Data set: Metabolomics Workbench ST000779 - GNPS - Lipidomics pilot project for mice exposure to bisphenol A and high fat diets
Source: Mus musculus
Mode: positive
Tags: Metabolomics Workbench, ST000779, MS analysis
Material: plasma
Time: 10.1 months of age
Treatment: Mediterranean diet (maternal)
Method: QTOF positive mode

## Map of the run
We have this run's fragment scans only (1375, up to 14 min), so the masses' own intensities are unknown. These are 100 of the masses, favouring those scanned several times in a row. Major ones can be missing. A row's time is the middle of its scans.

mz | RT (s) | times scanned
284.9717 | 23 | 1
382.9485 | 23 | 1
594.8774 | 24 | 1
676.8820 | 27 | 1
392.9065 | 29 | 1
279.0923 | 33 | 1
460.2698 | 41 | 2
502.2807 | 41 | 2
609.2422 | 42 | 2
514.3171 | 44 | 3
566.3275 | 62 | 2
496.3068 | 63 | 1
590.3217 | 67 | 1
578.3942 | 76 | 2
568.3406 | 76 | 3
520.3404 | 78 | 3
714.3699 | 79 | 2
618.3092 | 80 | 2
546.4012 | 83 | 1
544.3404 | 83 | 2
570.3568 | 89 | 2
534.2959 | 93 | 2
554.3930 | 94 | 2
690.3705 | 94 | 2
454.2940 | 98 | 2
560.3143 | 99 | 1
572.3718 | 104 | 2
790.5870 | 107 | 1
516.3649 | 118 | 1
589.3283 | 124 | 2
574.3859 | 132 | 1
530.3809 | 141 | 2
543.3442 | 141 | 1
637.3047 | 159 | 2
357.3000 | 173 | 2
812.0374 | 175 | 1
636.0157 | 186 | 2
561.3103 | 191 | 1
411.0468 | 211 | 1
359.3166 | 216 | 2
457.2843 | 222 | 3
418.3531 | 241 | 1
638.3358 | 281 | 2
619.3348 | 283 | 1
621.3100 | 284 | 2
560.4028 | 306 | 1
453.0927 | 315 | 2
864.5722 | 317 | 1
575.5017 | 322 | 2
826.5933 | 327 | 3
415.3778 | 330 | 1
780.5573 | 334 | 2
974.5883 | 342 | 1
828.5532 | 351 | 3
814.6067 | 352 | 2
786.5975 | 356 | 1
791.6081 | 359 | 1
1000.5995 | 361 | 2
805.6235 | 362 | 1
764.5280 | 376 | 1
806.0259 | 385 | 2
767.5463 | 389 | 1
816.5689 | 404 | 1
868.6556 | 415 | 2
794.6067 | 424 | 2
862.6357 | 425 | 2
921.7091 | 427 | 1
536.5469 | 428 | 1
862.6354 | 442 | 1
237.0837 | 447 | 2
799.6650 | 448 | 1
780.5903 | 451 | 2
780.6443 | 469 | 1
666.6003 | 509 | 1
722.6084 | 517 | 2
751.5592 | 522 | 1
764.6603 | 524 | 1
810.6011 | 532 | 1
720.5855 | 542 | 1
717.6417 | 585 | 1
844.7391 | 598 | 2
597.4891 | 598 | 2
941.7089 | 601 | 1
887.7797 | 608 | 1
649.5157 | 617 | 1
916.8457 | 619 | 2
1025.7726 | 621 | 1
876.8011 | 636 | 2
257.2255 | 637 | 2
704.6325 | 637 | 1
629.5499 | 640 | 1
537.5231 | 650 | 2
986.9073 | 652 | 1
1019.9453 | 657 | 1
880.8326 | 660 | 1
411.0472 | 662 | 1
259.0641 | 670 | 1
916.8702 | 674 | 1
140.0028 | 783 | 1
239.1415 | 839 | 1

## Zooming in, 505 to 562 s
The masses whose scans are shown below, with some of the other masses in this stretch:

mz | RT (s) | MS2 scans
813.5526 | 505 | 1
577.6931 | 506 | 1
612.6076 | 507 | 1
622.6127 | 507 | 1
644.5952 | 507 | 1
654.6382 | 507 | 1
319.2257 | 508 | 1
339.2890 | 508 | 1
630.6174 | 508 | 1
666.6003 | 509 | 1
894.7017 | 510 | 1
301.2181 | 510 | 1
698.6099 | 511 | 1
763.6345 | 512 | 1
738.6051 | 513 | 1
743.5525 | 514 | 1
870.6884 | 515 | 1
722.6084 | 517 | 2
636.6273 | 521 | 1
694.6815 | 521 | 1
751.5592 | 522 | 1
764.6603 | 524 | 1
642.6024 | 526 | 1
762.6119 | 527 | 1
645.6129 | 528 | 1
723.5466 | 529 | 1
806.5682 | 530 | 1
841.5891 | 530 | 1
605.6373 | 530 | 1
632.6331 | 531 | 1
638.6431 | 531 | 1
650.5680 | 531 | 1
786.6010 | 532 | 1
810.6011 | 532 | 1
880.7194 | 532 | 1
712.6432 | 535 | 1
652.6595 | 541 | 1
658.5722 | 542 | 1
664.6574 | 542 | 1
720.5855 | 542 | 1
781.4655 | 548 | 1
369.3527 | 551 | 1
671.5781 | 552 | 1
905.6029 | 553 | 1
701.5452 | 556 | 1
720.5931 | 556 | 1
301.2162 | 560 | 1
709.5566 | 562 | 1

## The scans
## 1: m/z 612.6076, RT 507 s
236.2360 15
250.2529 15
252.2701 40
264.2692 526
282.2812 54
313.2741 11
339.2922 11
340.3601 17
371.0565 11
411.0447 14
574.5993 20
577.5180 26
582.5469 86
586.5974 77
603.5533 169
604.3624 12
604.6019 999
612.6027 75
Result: The ion is C42H78NO+. Another ion of the same compound would help confirm this. Some main peaks are unassigned, so the spectrum may be mixed.

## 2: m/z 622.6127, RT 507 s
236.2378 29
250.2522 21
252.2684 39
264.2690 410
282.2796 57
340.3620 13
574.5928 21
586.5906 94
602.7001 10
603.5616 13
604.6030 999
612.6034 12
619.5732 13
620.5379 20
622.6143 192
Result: Level 3: Cer 18:1;O2/22:0 | C40H79NO3 | [M+H]+. Double-bond positions are not determined.
Peak formulas, by exact mass: m/z 264.2690 C18H34N+; m/z 282.2796 C18H36NO+; m/z 586.5906 C40H76NO+; m/z 604.6030 C40H78NO2+; m/z 622.6143 precursor

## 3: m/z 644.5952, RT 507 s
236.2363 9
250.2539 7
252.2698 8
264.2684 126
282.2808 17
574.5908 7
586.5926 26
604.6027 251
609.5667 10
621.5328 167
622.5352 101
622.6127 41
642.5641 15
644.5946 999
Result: Comes out with scan 2, and together they fit one molecule, C40H79NO3, as [M+H]+ there and [M+Na]+ here. So this ion is probably C40H79NNaO3+.
Peak formulas, by exact mass: m/z 282.2808 C18H36NO+; m/z 644.5946 precursor

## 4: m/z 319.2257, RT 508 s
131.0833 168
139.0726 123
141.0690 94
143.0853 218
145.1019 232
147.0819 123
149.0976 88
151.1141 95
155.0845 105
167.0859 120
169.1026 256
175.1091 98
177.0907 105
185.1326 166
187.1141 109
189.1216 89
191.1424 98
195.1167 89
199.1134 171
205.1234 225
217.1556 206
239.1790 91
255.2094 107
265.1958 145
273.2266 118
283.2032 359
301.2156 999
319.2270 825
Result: The ion is C20H31O3+. (p = 0.99).
Peak formulas, by exact mass: m/z 141.0690 C11H9+; m/z 143.0853 C11H11+; m/z 145.1019 C11H13+; m/z 167.0859 C13H11+; m/z 169.1026 C13H13+; m/z 177.0907 C11H13O2+; m/z 185.1326 C14H17+; m/z 191.1424 C13H19O+; m/z 205.1234 C13H17O2+; m/z 239.1790 C18H23+; m/z 265.1958 C20H25+; m/z 301.2156 C20H29O2+; m/z 319.2270 precursor

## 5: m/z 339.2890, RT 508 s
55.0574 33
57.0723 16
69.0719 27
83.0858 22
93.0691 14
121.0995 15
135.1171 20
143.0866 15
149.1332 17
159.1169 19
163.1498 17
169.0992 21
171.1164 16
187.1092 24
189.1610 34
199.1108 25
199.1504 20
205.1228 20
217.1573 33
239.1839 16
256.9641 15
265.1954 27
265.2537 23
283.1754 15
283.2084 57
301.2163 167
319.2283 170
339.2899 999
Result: Fragments with one fitting formula: 149.1332 C11H17+, 135.1171 C10H15+, 83.0858 C6H11+. Formula: undetermined. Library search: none.

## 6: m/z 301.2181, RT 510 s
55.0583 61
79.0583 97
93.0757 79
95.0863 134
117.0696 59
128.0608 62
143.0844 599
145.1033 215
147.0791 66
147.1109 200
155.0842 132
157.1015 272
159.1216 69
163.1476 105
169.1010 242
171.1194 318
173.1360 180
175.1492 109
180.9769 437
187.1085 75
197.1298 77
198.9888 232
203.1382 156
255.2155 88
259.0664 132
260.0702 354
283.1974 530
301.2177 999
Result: Ion formula probably C20H29O2+. Another ion of the same compound would help confirm this.

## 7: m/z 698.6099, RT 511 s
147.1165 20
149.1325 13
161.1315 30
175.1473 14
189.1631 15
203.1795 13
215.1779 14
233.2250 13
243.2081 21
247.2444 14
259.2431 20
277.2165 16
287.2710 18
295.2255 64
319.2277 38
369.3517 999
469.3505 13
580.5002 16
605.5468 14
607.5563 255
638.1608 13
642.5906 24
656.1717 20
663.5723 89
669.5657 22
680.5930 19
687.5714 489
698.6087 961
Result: The ion is C45H80NO4+. (p = 1.00).
Peak formulas, by exact mass: m/z 295.2255 C18H31O3+; m/z 369.3517 C27H45+; m/z 663.5723 C45H75O3+; m/z 698.6087 precursor

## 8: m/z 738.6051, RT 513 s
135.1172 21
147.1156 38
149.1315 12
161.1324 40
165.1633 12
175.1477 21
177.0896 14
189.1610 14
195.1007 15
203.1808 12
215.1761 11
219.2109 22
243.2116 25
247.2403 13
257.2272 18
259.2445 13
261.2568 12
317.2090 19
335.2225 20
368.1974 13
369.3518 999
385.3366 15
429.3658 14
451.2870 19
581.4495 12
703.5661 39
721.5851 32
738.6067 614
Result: Tentatively CCCCCC(O)C=CC1C(O)CC(=O)C1CC=CCCCC(=O)OC1CCC2(C)C(=CCC3C2CCC2(C)C(C(C)CCCC(C)C)CCC32)C1 or a related isomer (C47H76O5, [M+NH4]+). (p = 0.51). Likely class: Steroids and steroid derivatives.
Candidates for C47H76O5 [M+NH4]+, with the chance of each: CCCCCC(O)C=CC1C(O)CC(=O)C1CC=CCCCC(=O)OC1CCC2(C)C(=CCC3C2CCC2(C)C(C(C)CCCC(C)C)CCC32)C1 0.30; something else 0.70
Peak formulas, by exact mass: m/z 369.3518 C27H45+; m/z 738.6067 precursor

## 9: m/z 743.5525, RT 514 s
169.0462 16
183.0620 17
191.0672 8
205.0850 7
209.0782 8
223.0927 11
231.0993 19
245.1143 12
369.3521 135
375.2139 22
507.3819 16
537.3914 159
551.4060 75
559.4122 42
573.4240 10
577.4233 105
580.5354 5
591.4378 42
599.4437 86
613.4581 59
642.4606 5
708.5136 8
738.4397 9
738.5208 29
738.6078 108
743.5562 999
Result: Ion C47H76NaO5+, likely [M+Na]+ of C47H76O5; structure open. Another ion of the same compound would help confirm this. (p = 0.75).
Peak formulas, by exact mass: m/z 169.0462 C6H10NaO4+; m/z 183.0620 C7H12NaO4+; m/z 191.0672 C9H12NaO3+; m/z 209.0782 C9H14NaO4+; m/z 231.0993 C12H16NaO3+; m/z 245.1143 C13H18NaO3+; m/z 551.4060 C34H56NaO4+; m/z 599.4437 C39H60NaO3+; m/z 613.4581 C40H62NaO3+; m/z 743.5562 precursor

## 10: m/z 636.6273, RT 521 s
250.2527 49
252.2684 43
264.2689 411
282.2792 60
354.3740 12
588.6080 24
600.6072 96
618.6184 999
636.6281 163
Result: [M+H]+ of Cer 18:1;O2/23:0, C41H81NO3 (rule-based lipid annotation).
Peak formulas, by exact mass: m/z 250.2527 C17H32N+; m/z 252.2684 C17H34N+; m/z 264.2689 C18H34N+; m/z 282.2792 C18H36NO+; m/z 600.6072 C41H78NO+; m/z 618.6184 C41H80NO2+; m/z 636.6281 precursor

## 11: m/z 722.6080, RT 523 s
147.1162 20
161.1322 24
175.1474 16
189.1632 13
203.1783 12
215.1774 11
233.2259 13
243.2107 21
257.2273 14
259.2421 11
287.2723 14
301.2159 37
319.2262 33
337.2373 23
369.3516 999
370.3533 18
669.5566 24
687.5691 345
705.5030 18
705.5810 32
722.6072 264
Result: Lipid CE 20:4;O2 (C47H76O4, [M+NH4]+); chains and positions are not fixed. (p = 0.93).
Peak formulas, by exact mass: m/z 369.3516 C27H45+; m/z 687.5691 C47H75O3+; m/z 722.6072 precursor

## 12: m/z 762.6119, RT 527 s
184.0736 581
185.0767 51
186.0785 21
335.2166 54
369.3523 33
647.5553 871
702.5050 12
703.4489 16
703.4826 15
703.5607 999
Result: Likely the lipid SM 36:2;O3 (C41H81N2O7P, [M+NH4]+). (p = 0.72).
Peak formulas, by exact mass: m/z 184.0736 C5H15NO4P+; m/z 703.5607 C40H80O7P+

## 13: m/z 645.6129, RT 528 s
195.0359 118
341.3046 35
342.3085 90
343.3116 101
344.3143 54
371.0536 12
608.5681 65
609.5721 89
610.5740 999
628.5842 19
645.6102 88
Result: Reads as inorganic or metal-containing ion. (p = 0.80)

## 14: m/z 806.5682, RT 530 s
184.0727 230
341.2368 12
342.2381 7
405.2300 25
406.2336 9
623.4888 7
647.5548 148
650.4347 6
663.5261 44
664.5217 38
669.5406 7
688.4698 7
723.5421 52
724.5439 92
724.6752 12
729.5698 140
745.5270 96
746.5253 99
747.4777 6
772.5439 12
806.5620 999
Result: Lipid: PC 38:6 (C46H80NO8P, [M+H]+).
Peak formulas, by exact mass: m/z 184.0727 C5H15NO4P+; m/z 647.5548 C41H76O3P+; m/z 724.5439 C45H75NO4P+; m/z 746.5253 C44H75O7P+•; m/z 806.5620 precursor

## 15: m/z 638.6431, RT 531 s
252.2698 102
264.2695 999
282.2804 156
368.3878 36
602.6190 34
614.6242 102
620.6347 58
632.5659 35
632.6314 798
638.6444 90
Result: Ion C41H84NO3+, likely [M+H]+ of C41H83NO3; structure open. (p = 0.97). Likely class: Sphingolipids.
Peak formulas, by exact mass: m/z 252.2698 C17H34N+; m/z 264.2695 C18H34N+; m/z 282.2804 C18H36NO+; m/z 620.6347 C41H82NO2+; m/z 638.6444 precursor

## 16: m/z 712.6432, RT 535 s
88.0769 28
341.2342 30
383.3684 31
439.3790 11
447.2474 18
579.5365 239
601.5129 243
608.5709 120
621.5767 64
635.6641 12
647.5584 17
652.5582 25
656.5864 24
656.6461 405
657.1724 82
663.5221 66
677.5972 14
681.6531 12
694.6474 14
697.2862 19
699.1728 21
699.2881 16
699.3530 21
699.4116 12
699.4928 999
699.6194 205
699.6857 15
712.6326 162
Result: Ion formula probably C43H86NO6+. Some main peaks are unassigned, so the spectrum may be mixed.

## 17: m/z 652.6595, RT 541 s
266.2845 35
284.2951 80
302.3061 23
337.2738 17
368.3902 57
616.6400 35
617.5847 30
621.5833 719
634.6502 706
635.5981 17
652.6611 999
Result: The ion is C42H86NO3+. (p = 0.99). Likely class: Sphingolipids.
Peak formulas, by exact mass: m/z 266.2845 C18H36N+; m/z 284.2951 C18H38NO+; m/z 368.3902 C24H50NO+; m/z 616.6400 C42H82NO+; m/z 634.6502 C42H84NO2+; m/z 652.6611 precursor

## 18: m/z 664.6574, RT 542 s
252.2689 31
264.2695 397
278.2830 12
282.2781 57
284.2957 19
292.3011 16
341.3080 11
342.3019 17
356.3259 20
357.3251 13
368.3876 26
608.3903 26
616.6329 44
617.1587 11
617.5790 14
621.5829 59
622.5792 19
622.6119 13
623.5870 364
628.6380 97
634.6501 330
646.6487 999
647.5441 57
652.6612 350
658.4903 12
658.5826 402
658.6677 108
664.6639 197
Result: Level 3: Cer 18:1;O2/25:0 | C43H85NO3 | [M+H]+.
Peak formulas, by exact mass: m/z 264.2695 C18H34N+; m/z 282.2781 C18H36NO+; m/z 628.6380 C43H82NO+; m/z 634.6501 C42H84NO2+; m/z 646.6487 C43H84NO2+; m/z 664.6639 precursor

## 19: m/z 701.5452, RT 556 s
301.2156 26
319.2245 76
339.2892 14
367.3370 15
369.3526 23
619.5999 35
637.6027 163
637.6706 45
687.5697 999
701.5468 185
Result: Ion formula probably C45H74NaO4+. Another ion of the same compound would help confirm this. Some main peaks are unassigned, so the spectrum may be mixed.

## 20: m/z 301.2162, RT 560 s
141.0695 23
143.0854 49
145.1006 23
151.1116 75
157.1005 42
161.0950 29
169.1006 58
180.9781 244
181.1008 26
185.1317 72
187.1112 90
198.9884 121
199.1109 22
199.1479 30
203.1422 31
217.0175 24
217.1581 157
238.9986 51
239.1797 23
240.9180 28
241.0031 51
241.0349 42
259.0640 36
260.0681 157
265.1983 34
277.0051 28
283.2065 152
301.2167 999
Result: The ion is C20H29O2+.

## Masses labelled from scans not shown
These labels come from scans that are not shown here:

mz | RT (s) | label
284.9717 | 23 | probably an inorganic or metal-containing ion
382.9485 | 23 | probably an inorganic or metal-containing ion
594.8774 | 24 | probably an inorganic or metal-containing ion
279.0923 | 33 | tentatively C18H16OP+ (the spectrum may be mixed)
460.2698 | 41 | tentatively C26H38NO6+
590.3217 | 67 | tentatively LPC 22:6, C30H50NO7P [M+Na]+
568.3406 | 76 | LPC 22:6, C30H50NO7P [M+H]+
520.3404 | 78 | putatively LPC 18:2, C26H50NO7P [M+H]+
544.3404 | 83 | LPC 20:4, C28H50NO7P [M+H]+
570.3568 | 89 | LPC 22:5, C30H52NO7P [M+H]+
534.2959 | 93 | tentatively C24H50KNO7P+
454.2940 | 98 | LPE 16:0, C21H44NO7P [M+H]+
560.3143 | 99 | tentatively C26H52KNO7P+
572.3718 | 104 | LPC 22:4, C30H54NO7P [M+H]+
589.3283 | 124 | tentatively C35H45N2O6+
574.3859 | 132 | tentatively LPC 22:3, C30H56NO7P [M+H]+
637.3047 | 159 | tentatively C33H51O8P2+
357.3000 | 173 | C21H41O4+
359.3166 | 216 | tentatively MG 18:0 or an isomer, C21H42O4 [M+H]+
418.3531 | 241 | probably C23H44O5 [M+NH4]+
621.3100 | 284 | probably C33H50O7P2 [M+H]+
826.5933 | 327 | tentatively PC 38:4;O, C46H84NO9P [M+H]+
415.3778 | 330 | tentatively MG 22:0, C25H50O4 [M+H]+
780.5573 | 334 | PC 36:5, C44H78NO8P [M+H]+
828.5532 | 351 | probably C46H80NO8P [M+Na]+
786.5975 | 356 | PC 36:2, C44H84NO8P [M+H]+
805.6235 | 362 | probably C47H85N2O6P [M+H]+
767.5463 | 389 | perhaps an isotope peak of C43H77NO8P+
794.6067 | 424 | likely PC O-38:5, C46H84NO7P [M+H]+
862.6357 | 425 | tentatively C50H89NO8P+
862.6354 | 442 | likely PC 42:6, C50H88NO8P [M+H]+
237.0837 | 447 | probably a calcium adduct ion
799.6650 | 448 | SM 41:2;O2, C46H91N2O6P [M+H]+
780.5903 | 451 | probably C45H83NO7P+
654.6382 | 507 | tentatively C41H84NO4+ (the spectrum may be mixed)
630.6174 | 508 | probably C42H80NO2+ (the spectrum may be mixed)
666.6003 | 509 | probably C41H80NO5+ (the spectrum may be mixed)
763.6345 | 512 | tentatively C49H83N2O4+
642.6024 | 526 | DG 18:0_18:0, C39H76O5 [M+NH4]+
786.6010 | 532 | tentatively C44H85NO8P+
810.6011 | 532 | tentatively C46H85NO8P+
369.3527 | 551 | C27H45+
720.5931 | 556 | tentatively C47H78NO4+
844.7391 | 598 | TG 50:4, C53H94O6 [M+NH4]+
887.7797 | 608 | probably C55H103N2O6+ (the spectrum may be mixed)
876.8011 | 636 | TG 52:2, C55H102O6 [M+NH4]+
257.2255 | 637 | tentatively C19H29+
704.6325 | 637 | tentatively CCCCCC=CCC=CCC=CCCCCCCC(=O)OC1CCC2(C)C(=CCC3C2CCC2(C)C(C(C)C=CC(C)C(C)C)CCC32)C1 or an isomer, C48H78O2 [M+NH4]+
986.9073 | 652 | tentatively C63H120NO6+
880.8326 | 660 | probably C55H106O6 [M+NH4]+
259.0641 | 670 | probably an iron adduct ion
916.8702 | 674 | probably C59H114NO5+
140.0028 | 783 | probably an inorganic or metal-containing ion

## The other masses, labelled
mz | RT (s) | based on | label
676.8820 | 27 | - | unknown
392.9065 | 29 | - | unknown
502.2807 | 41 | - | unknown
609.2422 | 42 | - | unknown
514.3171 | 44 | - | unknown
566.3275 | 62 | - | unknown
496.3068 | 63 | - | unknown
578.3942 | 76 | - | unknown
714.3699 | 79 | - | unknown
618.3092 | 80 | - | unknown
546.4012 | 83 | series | likely a PEG-type polymer or detergent, one of a series 44.026 Da apart in neutral mass
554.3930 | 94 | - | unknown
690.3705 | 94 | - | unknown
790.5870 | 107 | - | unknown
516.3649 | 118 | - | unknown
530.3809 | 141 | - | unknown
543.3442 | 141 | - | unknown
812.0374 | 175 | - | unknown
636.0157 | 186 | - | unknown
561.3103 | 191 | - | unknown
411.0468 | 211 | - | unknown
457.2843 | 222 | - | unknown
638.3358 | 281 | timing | probably [M+NH4]+ of the molecule that gives 621.3100 (C33H50O7P2)
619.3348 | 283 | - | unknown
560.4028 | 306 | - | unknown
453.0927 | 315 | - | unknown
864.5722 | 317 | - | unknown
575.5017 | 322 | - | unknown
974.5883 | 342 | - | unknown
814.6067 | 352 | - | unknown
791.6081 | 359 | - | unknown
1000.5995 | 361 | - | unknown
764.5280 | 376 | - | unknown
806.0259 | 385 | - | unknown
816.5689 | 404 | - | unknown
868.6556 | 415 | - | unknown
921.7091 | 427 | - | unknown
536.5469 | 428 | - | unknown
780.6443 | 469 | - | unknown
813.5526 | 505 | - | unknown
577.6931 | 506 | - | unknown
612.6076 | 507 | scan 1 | probably C42H78NO+ (the spectrum may be mixed)
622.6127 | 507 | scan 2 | Cer 18:1;O2/22:0, C40H79NO3 [M+H]+
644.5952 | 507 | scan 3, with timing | probably [M+Na]+ of the molecule that gives 622.6127 (Cer 18:1;O2/22:0)
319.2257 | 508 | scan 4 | C20H31O3+
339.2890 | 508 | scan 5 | unknown
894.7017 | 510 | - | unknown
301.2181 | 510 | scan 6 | tentatively C20H29O2+
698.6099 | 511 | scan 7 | C45H80NO4+
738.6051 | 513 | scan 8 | tentatively CCCCCC(O)C=CC1C(O)CC(=O)C1CC=CCCCC(=O)OC1CCC2(C)C(=CCC3C2CCC2(C)C(C(C)CCCC(C)C)CCC32)C1 or an isomer, C47H76O5 [M+NH4]+
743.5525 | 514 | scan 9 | probably C47H76O5 [M+Na]+
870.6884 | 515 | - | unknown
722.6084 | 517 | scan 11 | CE 20:4;O2, C47H76O4 [M+NH4]+
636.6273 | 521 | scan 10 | Cer 18:1;O2/23:0, C41H81NO3 [M+H]+
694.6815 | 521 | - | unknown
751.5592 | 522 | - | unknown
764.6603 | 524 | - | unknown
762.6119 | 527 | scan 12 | likely SM 36:2;O3, C41H81N2O7P [M+NH4]+
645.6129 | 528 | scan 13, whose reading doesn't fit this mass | unknown
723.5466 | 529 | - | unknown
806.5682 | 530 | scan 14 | PC 38:6, C46H80NO8P [M+H]+
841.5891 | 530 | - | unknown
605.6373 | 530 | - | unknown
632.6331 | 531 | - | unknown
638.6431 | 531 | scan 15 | probably C41H83NO3 [M+H]+
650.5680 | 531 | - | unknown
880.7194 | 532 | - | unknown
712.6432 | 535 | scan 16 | tentatively C43H86NO6+ (the spectrum may be mixed)
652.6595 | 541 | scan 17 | C42H86NO3+
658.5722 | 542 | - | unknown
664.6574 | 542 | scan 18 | Cer 18:1;O2/25:0, C43H85NO3 [M+H]+
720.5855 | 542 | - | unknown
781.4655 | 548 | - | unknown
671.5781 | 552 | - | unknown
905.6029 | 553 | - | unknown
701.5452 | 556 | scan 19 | tentatively C45H74NaO4+ (the spectrum may be mixed)
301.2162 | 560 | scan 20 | probably C20H29O2+
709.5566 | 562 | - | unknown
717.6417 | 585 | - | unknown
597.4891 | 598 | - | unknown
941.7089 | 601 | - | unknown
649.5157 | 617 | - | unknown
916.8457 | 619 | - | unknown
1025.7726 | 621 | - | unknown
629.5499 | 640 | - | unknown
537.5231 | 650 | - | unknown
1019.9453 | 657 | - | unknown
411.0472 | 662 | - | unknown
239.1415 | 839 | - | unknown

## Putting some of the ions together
- At 284 s, 2 masses probably come from one molecule, C33H50O7P2: 621.3100 [M+H]+ and 638.3358 [M+NH4]+.
- At 507 s, 2 masses probably come from one molecule, Cer 18:1;O2/22:0 (C40H79NO3): 622.6127 [M+H]+ and 644.5952 [M+Na]+.